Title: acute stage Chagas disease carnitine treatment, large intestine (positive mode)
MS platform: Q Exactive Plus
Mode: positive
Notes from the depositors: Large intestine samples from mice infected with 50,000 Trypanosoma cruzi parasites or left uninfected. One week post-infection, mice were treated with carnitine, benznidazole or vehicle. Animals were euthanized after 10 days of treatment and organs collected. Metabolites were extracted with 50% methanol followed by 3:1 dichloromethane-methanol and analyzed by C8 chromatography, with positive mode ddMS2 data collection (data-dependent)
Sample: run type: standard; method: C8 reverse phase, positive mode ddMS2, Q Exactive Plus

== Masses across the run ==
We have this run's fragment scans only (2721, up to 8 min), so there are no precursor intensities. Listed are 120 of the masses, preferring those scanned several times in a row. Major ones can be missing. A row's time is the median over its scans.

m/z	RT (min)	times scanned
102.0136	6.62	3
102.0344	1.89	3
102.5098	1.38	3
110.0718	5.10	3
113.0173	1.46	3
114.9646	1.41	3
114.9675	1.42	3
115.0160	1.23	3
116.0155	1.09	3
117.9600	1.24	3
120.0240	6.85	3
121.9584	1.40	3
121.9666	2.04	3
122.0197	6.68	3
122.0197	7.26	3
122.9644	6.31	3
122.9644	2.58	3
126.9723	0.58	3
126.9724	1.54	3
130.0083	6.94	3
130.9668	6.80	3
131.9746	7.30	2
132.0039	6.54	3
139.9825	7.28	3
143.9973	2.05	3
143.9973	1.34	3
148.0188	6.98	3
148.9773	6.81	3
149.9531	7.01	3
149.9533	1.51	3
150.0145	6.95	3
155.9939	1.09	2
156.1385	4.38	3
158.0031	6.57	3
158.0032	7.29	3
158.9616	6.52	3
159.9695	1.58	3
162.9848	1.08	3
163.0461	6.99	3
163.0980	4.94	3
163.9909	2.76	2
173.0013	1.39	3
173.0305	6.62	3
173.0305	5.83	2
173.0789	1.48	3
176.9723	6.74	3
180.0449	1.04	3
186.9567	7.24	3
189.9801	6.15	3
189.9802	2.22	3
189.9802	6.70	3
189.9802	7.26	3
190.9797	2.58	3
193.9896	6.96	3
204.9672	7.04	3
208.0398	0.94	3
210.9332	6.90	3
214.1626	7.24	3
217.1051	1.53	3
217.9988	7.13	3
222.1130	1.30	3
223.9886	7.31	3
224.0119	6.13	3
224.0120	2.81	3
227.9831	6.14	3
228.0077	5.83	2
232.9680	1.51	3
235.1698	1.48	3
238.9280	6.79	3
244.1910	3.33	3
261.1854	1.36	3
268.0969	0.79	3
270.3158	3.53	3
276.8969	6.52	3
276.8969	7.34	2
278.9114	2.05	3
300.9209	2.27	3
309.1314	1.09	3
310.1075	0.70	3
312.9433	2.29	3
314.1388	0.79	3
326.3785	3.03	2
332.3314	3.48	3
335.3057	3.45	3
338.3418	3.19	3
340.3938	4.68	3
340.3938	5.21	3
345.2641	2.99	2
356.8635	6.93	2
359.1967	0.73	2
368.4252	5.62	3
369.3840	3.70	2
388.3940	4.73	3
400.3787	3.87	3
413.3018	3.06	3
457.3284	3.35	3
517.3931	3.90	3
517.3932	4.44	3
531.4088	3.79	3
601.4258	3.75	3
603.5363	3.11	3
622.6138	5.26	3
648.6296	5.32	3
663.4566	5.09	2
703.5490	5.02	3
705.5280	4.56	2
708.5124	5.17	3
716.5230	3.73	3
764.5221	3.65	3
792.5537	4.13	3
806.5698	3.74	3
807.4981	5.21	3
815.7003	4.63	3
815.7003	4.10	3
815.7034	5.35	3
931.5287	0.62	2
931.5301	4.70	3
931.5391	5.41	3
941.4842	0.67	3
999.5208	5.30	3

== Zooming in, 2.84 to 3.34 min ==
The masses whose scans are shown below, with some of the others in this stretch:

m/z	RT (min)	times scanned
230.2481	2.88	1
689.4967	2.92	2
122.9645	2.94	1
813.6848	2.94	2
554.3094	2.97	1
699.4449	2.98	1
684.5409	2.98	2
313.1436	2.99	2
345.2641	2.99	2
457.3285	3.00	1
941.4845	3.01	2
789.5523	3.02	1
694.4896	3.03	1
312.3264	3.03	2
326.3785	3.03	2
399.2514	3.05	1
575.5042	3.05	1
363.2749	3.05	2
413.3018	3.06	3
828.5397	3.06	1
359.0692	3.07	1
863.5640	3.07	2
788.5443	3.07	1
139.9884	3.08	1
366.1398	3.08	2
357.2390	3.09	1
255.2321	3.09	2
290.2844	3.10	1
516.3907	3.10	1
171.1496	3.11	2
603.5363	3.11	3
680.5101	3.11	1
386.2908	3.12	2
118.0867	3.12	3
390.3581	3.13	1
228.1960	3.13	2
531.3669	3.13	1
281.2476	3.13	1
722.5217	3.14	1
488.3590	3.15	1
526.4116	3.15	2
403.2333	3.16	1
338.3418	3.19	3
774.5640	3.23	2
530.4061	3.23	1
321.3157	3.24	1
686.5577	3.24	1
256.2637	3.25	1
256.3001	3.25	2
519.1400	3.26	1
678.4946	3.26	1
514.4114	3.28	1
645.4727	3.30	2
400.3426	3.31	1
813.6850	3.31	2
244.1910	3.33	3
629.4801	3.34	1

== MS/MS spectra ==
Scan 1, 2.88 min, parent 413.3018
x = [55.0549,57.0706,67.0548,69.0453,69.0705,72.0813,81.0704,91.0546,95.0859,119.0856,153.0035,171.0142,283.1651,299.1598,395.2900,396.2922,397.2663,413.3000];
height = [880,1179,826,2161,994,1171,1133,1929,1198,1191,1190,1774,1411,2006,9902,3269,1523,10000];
Low-mass fragments fit 119.0856 C9H11+, 95.0859 C7H11+, 91.0546 C7H7+, 81.0704 C6H9+, 72.0813 C4H10N+, 69.0705 C5H9+, 69.0453 C3H5N2+, 67.0548 C5H7+, 57.0706 C4H9+, 55.0549 C4H7+. Commonly read as 91.0546 (benzyl or tropylium), though other structures fit. Formula: undetermined. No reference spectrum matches.

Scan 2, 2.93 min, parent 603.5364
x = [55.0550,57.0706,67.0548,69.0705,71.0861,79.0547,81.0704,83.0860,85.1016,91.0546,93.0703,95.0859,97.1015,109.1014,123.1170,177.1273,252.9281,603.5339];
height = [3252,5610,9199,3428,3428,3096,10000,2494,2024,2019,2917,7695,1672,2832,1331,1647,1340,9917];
Ion C39H71O4+, likely [M+H-H2O]+ of C39H72O5; structure open. Confidence 0.90.
Peaks: 55.0550 = C4H7+ | 57.0706 = C4H9+ | 67.0548 = C5H7+ | 69.0705 = C5H9+ | 71.0861 = C5H11+ | 79.0547 = C6H7+ | 81.0704 = C6H9+ | 83.0860 = C6H11+ | 85.1016 = C6H13+ | 91.0546 = C7H7+ | 93.0703 = C7H9+ | 95.0859 = C7H11+ | 97.1015 = C7H13+ | 109.1014 = C8H13+ | 123.1170 = C9H15+ | 177.1273 = C12H17O+ | 603.5339 = C39H71O4+ precursor

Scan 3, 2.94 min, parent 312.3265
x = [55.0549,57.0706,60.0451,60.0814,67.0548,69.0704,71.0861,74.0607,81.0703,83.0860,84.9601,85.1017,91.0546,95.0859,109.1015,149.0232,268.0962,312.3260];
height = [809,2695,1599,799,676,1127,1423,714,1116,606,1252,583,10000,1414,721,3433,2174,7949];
Ion C20H42NO+, likely [M+H]+ of C20H41NO; structure open.

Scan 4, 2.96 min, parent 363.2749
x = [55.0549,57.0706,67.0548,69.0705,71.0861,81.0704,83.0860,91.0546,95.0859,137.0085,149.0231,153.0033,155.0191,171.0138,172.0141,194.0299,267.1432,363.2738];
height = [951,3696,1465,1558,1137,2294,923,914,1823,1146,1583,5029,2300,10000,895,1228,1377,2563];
Low-mass fragments fit 95.0859 C7H11+, 91.0546 C7H7+, 83.0860 C6H11+, 81.0704 C6H9+, 71.0861 C5H11+, 69.0705 C5H9+, 67.0548 C5H7+, 57.0706 C4H9+, 55.0549 C4H7+. Formula: undetermined. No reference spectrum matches.

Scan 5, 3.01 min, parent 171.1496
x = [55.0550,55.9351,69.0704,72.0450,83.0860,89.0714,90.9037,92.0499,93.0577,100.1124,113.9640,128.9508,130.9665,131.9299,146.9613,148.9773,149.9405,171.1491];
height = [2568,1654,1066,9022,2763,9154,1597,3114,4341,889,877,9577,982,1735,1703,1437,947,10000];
Tentative composition C9H19N2O+. Confidence 0.50.
Peaks: 55.0550 = C4H7+ | 69.0704 = C5H9+ | 72.0450 = C3H6NO+ loss of C6H13N | 83.0860 = C6H11+ loss of C3H8N2O | 89.0714 = C3H9N2O+ loss of C6H10 | 92.0499 = C6H6N+ | 93.0577 = C6H7N+• | 100.1124 = C6H14N+ loss of C3H5NO | 171.1491 = C9H19N2O+ precursor

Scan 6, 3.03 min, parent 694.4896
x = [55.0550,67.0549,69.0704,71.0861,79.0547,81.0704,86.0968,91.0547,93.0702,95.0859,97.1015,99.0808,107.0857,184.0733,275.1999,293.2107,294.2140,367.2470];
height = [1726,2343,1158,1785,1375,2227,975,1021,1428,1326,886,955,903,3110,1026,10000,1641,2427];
Low-mass fragments fit 107.0857 C8H11+, 99.0808 C6H11O+, 97.1015 C7H13+, 95.0859 C7H11+, 93.0702 C7H9+, 91.0547 C7H7+, 86.0968 C5H12N+, 81.0704 C6H9+, 79.0547 C6H7+, 71.0861 C5H11+, 69.0704 C5H9+, 67.0549 C5H7+, 55.0550 C4H7+. Formula: undetermined. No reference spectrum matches.

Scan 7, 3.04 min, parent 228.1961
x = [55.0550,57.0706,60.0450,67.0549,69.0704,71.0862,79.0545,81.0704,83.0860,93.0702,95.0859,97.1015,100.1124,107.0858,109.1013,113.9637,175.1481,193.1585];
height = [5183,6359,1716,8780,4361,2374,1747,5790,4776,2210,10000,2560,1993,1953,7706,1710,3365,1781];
Composition C13H26NO2+; not identified further. Confidence 1.00.
Peaks: 55.0550 = C4H7+ | 57.0706 = C4H9+ | 67.0549 = C5H7+ | 69.0704 = C5H9+ | 71.0862 = C5H11+ | 79.0545 = C6H7+ | 81.0704 = C6H9+ | 83.0860 = C6H11+ | 93.0702 = C7H9+ | 95.0859 = C7H11+ | 97.1015 = C7H13+ | 107.0858 = C8H11+ | 109.1013 = C8H13+ | 175.1481 = C13H19+ loss of 2 H2O + NH3 | 193.1585 = C13H21O+ loss of H2O + NH3

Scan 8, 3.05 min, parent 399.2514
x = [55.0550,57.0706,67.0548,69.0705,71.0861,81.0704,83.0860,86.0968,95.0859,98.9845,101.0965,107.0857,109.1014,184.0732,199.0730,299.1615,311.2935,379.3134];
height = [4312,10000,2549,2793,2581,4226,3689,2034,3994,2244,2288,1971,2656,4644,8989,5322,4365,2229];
Low-mass fragments fit 109.1014 C8H13+, 107.0857 C8H11+, 101.0965 C6H13O+, 95.0859 C7H11+, 86.0968 C5H12N+, 83.0860 C6H11+, 81.0704 C6H9+, 71.0861 C5H11+, 69.0705 C5H9+, 67.0548 C5H7+, 57.0706 C4H9+, 55.0550 C4H7+. Formula: undetermined. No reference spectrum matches.

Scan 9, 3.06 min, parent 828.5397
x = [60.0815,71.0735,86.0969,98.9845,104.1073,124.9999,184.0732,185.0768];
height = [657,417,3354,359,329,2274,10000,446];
Tentative composition C44H79NO11P+. Confidence 0.87.
Peaks: 60.0815 = C3H10N+ | 86.0969 = C5H12N+ | 124.9999 = C2H6O4P+ | 184.0732 = C5H15NO4P+

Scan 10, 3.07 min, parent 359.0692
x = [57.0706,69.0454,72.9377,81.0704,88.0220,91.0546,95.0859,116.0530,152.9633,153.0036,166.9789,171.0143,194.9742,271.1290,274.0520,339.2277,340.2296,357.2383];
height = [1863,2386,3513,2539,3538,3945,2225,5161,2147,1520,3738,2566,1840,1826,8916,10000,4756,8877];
Low-mass fragments fit 95.0859 C7H11+, 91.0546 C7H7+, 81.0704 C6H9+, 69.0454 C3H5N2+, 57.0706 C4H9+. Commonly read as 91.0546 (benzyl or tropylium), though other structures fit. Formula: undetermined. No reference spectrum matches.

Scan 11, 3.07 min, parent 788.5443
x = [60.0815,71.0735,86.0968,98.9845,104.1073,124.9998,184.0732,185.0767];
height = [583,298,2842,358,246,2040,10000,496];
Probably PS 36:2, C42H78NO10P, as [M+H]+. Confidence 0.85.
Peaks: 60.0815 = C3H10N+ | 86.0968 = C5H12N+ | 124.9998 = C2H6O4P+ | 184.0732 = C5H15NO4P+

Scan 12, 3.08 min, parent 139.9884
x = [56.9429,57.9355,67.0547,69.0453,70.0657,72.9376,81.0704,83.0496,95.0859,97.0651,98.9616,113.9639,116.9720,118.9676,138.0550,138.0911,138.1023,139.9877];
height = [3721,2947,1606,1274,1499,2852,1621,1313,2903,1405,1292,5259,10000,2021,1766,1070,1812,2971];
Formula: undetermined. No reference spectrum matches.

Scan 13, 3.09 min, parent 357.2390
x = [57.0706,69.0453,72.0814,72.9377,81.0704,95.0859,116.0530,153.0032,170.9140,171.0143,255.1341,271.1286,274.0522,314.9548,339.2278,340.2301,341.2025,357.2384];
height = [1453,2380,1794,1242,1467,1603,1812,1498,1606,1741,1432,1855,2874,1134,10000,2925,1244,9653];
Tentative composition C18H33N2O5+. Confidence 0.67.
Peaks: 57.0706 = C4H9+ | 69.0453 = C3H5N2+ | 72.0814 = C4H10N+ | 81.0704 = C6H9+ | 95.0859 = C7H11+ | 255.1341 = C12H19N2O4+ | 271.1286 = C12H19N2O5+ loss of C6H14 | 339.2278 = C18H31N2O4+ loss of H2O | 357.2384 = C18H33N2O5+ precursor

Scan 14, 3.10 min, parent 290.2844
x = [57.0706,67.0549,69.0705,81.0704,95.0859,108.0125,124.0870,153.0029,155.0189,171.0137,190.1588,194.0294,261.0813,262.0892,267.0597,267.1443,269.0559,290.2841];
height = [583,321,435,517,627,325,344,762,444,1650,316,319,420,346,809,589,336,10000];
Low-mass fragments fit 95.0859 C7H11+, 81.0704 C6H9+, 69.0705 C5H9+, 67.0549 C5H7+, 57.0706 C4H9+. Formula: undetermined. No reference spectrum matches.

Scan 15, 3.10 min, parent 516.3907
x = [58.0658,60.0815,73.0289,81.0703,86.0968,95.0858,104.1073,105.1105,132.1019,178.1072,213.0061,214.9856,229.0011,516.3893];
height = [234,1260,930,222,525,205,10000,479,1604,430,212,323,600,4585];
[M+H]+ of C28H53NO7; a weak lead is LDGCC 18:1, CCCCCCCCC=CCCCCCCCC(=O)OCC(O)COC(OCC[N+](C)(C)C)C(=O)[O-] or something close to it. Confidence 0.61.
Peaks: 60.0815 = C3H10N+ | 73.0289 = C3H5O2+ | 86.0968 = C5H12N+ | 104.1073 = C5H14NO+ | 132.1019 = C6H14NO2+ | 178.1072 = C7H16NO4+ | 516.3893 = C28H54NO7+ precursor

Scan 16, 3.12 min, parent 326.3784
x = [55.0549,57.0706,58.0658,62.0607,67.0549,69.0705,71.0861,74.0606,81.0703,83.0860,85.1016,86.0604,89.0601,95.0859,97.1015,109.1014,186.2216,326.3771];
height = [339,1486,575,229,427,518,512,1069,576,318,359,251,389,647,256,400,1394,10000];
Tentative composition C22H48N+. Confidence 0.87.
Peaks: 55.0549 = C4H7+ | 57.0706 = C4H9+ | 58.0658 = C3H8N+ | 69.0705 = C5H9+ | 71.0861 = C5H11+ | 83.0860 = C6H11+ | 85.1016 = C6H13+ | 97.1015 = C7H13+ | 186.2216 = C12H28N+ | 326.3771 = C22H48N+ precursor

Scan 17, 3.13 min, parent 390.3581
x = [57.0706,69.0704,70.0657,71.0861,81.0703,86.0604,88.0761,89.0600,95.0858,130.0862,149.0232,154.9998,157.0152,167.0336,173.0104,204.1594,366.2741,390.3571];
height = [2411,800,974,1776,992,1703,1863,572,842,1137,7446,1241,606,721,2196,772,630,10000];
Tentative composition C22H48NO4+. Another ion of the same compound would help confirm this. Confidence 0.54.
Peaks: 57.0706 = C4H9+ | 69.0704 = C5H9+ | 70.0657 = C4H8N+ | 71.0861 = C5H11+ | 81.0703 = C6H9+ | 86.0604 = C4H8NO+ | 88.0761 = C4H10NO+ | 95.0858 = C7H11+ | 130.0862 = C6H12NO2+ | 204.1594 = C10H22NO3+ | 390.3571 = C22H48NO4+ precursor

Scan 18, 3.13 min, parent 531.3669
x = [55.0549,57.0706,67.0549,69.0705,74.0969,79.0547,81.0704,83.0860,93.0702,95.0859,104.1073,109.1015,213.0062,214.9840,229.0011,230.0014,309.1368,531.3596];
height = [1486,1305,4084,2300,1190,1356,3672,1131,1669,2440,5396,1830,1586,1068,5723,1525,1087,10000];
Low-mass fragments fit 109.1015 C8H13+, 104.1073 C5H14NO+, 95.0859 C7H11+, 93.0702 C7H9+, 83.0860 C6H11+, 81.0704 C6H9+, 79.0547 C6H7+, 74.0969 C4H12N+, 69.0705 C5H9+, 67.0549 C5H7+, 57.0706 C4H9+, 55.0549 C4H7+. Commonly read as 104.1073 (choline), though other structures fit. Formula: undetermined. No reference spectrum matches.

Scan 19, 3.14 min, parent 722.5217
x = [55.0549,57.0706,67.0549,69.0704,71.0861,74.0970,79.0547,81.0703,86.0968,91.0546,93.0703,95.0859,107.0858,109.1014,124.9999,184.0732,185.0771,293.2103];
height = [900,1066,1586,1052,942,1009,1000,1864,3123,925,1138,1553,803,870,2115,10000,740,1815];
Low-mass fragments fit 109.1014 C8H13+, 107.0858 C8H11+, 95.0859 C7H11+, 93.0703 C7H9+, 91.0546 C7H7+, 86.0968 C5H12N+, 81.0703 C6H9+, 79.0547 C6H7+, 74.0970 C4H12N+, 71.0861 C5H11+, 69.0704 C5H9+, 67.0549 C5H7+, 57.0706 C4H9+, 55.0549 C4H7+. Formula: undetermined. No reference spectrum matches.

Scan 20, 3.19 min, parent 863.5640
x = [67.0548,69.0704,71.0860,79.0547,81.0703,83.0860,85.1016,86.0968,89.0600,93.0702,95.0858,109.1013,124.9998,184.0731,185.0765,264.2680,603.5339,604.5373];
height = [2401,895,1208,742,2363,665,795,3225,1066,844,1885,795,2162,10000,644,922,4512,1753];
Low-mass fragments fit 109.1013 C8H13+, 95.0858 C7H11+, 93.0702 C7H9+, 89.0600 C4H9O2+, 86.0968 C5H12N+, 85.1016 C6H13+, 83.0860 C6H11+, 81.0703 C6H9+, 79.0547 C6H7+, 71.0860 C5H11+, 69.0704 C5H9+, 67.0548 C5H7+. Formula: undetermined. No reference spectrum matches.

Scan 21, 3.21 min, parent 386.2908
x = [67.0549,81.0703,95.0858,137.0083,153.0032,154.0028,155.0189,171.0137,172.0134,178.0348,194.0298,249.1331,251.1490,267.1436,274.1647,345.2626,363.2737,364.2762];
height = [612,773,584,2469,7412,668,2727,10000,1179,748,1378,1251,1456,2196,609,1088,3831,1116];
Low-mass fragments fit 95.0858 C7H11+, 81.0703 C6H9+, 67.0549 C5H7+. Formula: undetermined. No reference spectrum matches.

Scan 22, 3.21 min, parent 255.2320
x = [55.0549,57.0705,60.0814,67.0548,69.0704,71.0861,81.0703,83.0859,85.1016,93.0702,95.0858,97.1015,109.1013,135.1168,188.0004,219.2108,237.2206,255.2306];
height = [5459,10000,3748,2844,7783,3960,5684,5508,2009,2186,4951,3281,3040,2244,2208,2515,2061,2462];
Composition C16H31O2+; not identified further. Confidence 1.00. Class: Fatty Acyls.
Peaks: 55.0549 = C4H7+ | 57.0705 = C4H9+ | 67.0548 = C5H7+ | 69.0704 = C5H9+ | 71.0861 = C5H11+ | 81.0703 = C6H9+ | 83.0859 = C6H11+ | 85.1016 = C6H13+ | 93.0702 = C7H9+ | 95.0858 = C7H11+ | 97.1015 = C7H13+ | 109.1013 = C8H13+ | 135.1168 = C10H15+ | 219.2108 = C16H27+ loss of 2 H2O | 255.2306 = C16H31O2+ precursor

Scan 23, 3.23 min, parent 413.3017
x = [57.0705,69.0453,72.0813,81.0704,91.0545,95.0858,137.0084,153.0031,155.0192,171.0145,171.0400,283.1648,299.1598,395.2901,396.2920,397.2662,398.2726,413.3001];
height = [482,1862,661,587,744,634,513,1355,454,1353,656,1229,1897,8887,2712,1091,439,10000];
Low-mass fragments fit 171.0400 C6H7N2O4+, 95.0858 C7H11+, 91.0545 C7H7+, 81.0704 C6H9+, 72.0813 C4H10N+, 69.0453 C3H5N2+, 57.0705 C4H9+. Formula: undetermined. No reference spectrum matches.

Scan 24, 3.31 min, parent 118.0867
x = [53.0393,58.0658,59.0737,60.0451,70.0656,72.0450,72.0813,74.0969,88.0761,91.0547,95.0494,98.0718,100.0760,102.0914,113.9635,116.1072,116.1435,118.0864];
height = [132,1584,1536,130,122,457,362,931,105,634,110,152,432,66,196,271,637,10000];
Composition C5H12NO2+; not identified further. Confidence 1.00.
Peaks: 53.0393 = C4H5+ | 58.0658 = C3H8N+ loss of C2H4O2 | 60.0451 = C2H6NO+ loss of C3H6O | 70.0656 = C4H8N+ loss of CH4O2 | 72.0450 = C3H6NO+ loss of C2H6O | 72.0813 = C4H10N+ loss of CH2O2 | 74.0969 = C4H12N+ loss of CO2 | 88.0761 = C4H10NO+ loss of CH2O | 100.0760 = C5H10NO+ loss of H2O | 118.0864 = C5H12NO2+ precursor

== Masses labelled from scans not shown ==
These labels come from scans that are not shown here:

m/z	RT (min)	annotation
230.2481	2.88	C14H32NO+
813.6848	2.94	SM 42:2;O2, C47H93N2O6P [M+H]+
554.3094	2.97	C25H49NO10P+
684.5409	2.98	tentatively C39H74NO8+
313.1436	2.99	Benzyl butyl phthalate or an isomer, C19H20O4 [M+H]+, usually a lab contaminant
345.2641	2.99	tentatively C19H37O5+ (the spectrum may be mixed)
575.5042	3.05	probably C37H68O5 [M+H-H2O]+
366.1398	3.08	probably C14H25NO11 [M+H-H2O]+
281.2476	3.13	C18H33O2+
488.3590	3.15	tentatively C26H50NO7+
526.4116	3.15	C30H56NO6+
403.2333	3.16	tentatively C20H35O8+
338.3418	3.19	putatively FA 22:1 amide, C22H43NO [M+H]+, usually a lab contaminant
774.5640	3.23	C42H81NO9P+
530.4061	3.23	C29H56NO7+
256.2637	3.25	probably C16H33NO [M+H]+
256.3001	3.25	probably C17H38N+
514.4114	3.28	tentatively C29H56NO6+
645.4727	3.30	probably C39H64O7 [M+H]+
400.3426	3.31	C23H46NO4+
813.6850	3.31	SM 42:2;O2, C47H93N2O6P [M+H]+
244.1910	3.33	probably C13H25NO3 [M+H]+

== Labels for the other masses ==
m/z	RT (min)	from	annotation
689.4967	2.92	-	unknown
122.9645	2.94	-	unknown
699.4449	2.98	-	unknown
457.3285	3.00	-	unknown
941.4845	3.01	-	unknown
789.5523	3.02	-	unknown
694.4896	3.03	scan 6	unknown
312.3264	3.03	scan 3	probably C20H41NO [M+H]+
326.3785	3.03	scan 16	tentatively C22H48N+
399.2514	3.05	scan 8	unknown
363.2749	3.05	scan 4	unknown
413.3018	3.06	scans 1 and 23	unknown
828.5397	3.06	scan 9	tentatively C44H79NO11P+
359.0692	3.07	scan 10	unknown
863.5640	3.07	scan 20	unknown
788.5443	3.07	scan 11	likely PS 36:2, C42H78NO10P [M+H]+
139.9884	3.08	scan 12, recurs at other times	unknown (perhaps background, or a peak's tail)
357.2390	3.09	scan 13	tentatively C18H33N2O5+
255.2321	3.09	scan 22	C16H31O2+
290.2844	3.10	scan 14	unknown
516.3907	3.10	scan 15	tentatively LDGCC 18:1 or an isomer, C28H53NO7 [M+H]+
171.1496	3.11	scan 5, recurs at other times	tentatively C9H19N2O+ (perhaps background, or a peak's tail)
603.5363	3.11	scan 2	probably C39H72O5 [M+H-H2O]+
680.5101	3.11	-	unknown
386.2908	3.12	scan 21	unknown
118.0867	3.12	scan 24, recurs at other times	C5H12NO2+ (perhaps background, or a peak's tail)
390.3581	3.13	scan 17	tentatively C22H48NO4+
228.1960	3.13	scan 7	C13H26NO2+
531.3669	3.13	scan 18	unknown
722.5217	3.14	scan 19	unknown
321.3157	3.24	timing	probably [M+H-NH3]+ of the molecule that gives 338.3418 (putatively FA 22:1 amide), usually a lab contaminant
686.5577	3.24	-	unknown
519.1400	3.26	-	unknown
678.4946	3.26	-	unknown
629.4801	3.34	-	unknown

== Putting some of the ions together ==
- At 3.19 min, 2 masses probably come from one molecule, putatively FA 22:1 amide (C22H43NO), usually a lab contaminant: 338.3418 [M+H]+ and 321.3157 [M+H-NH3]+.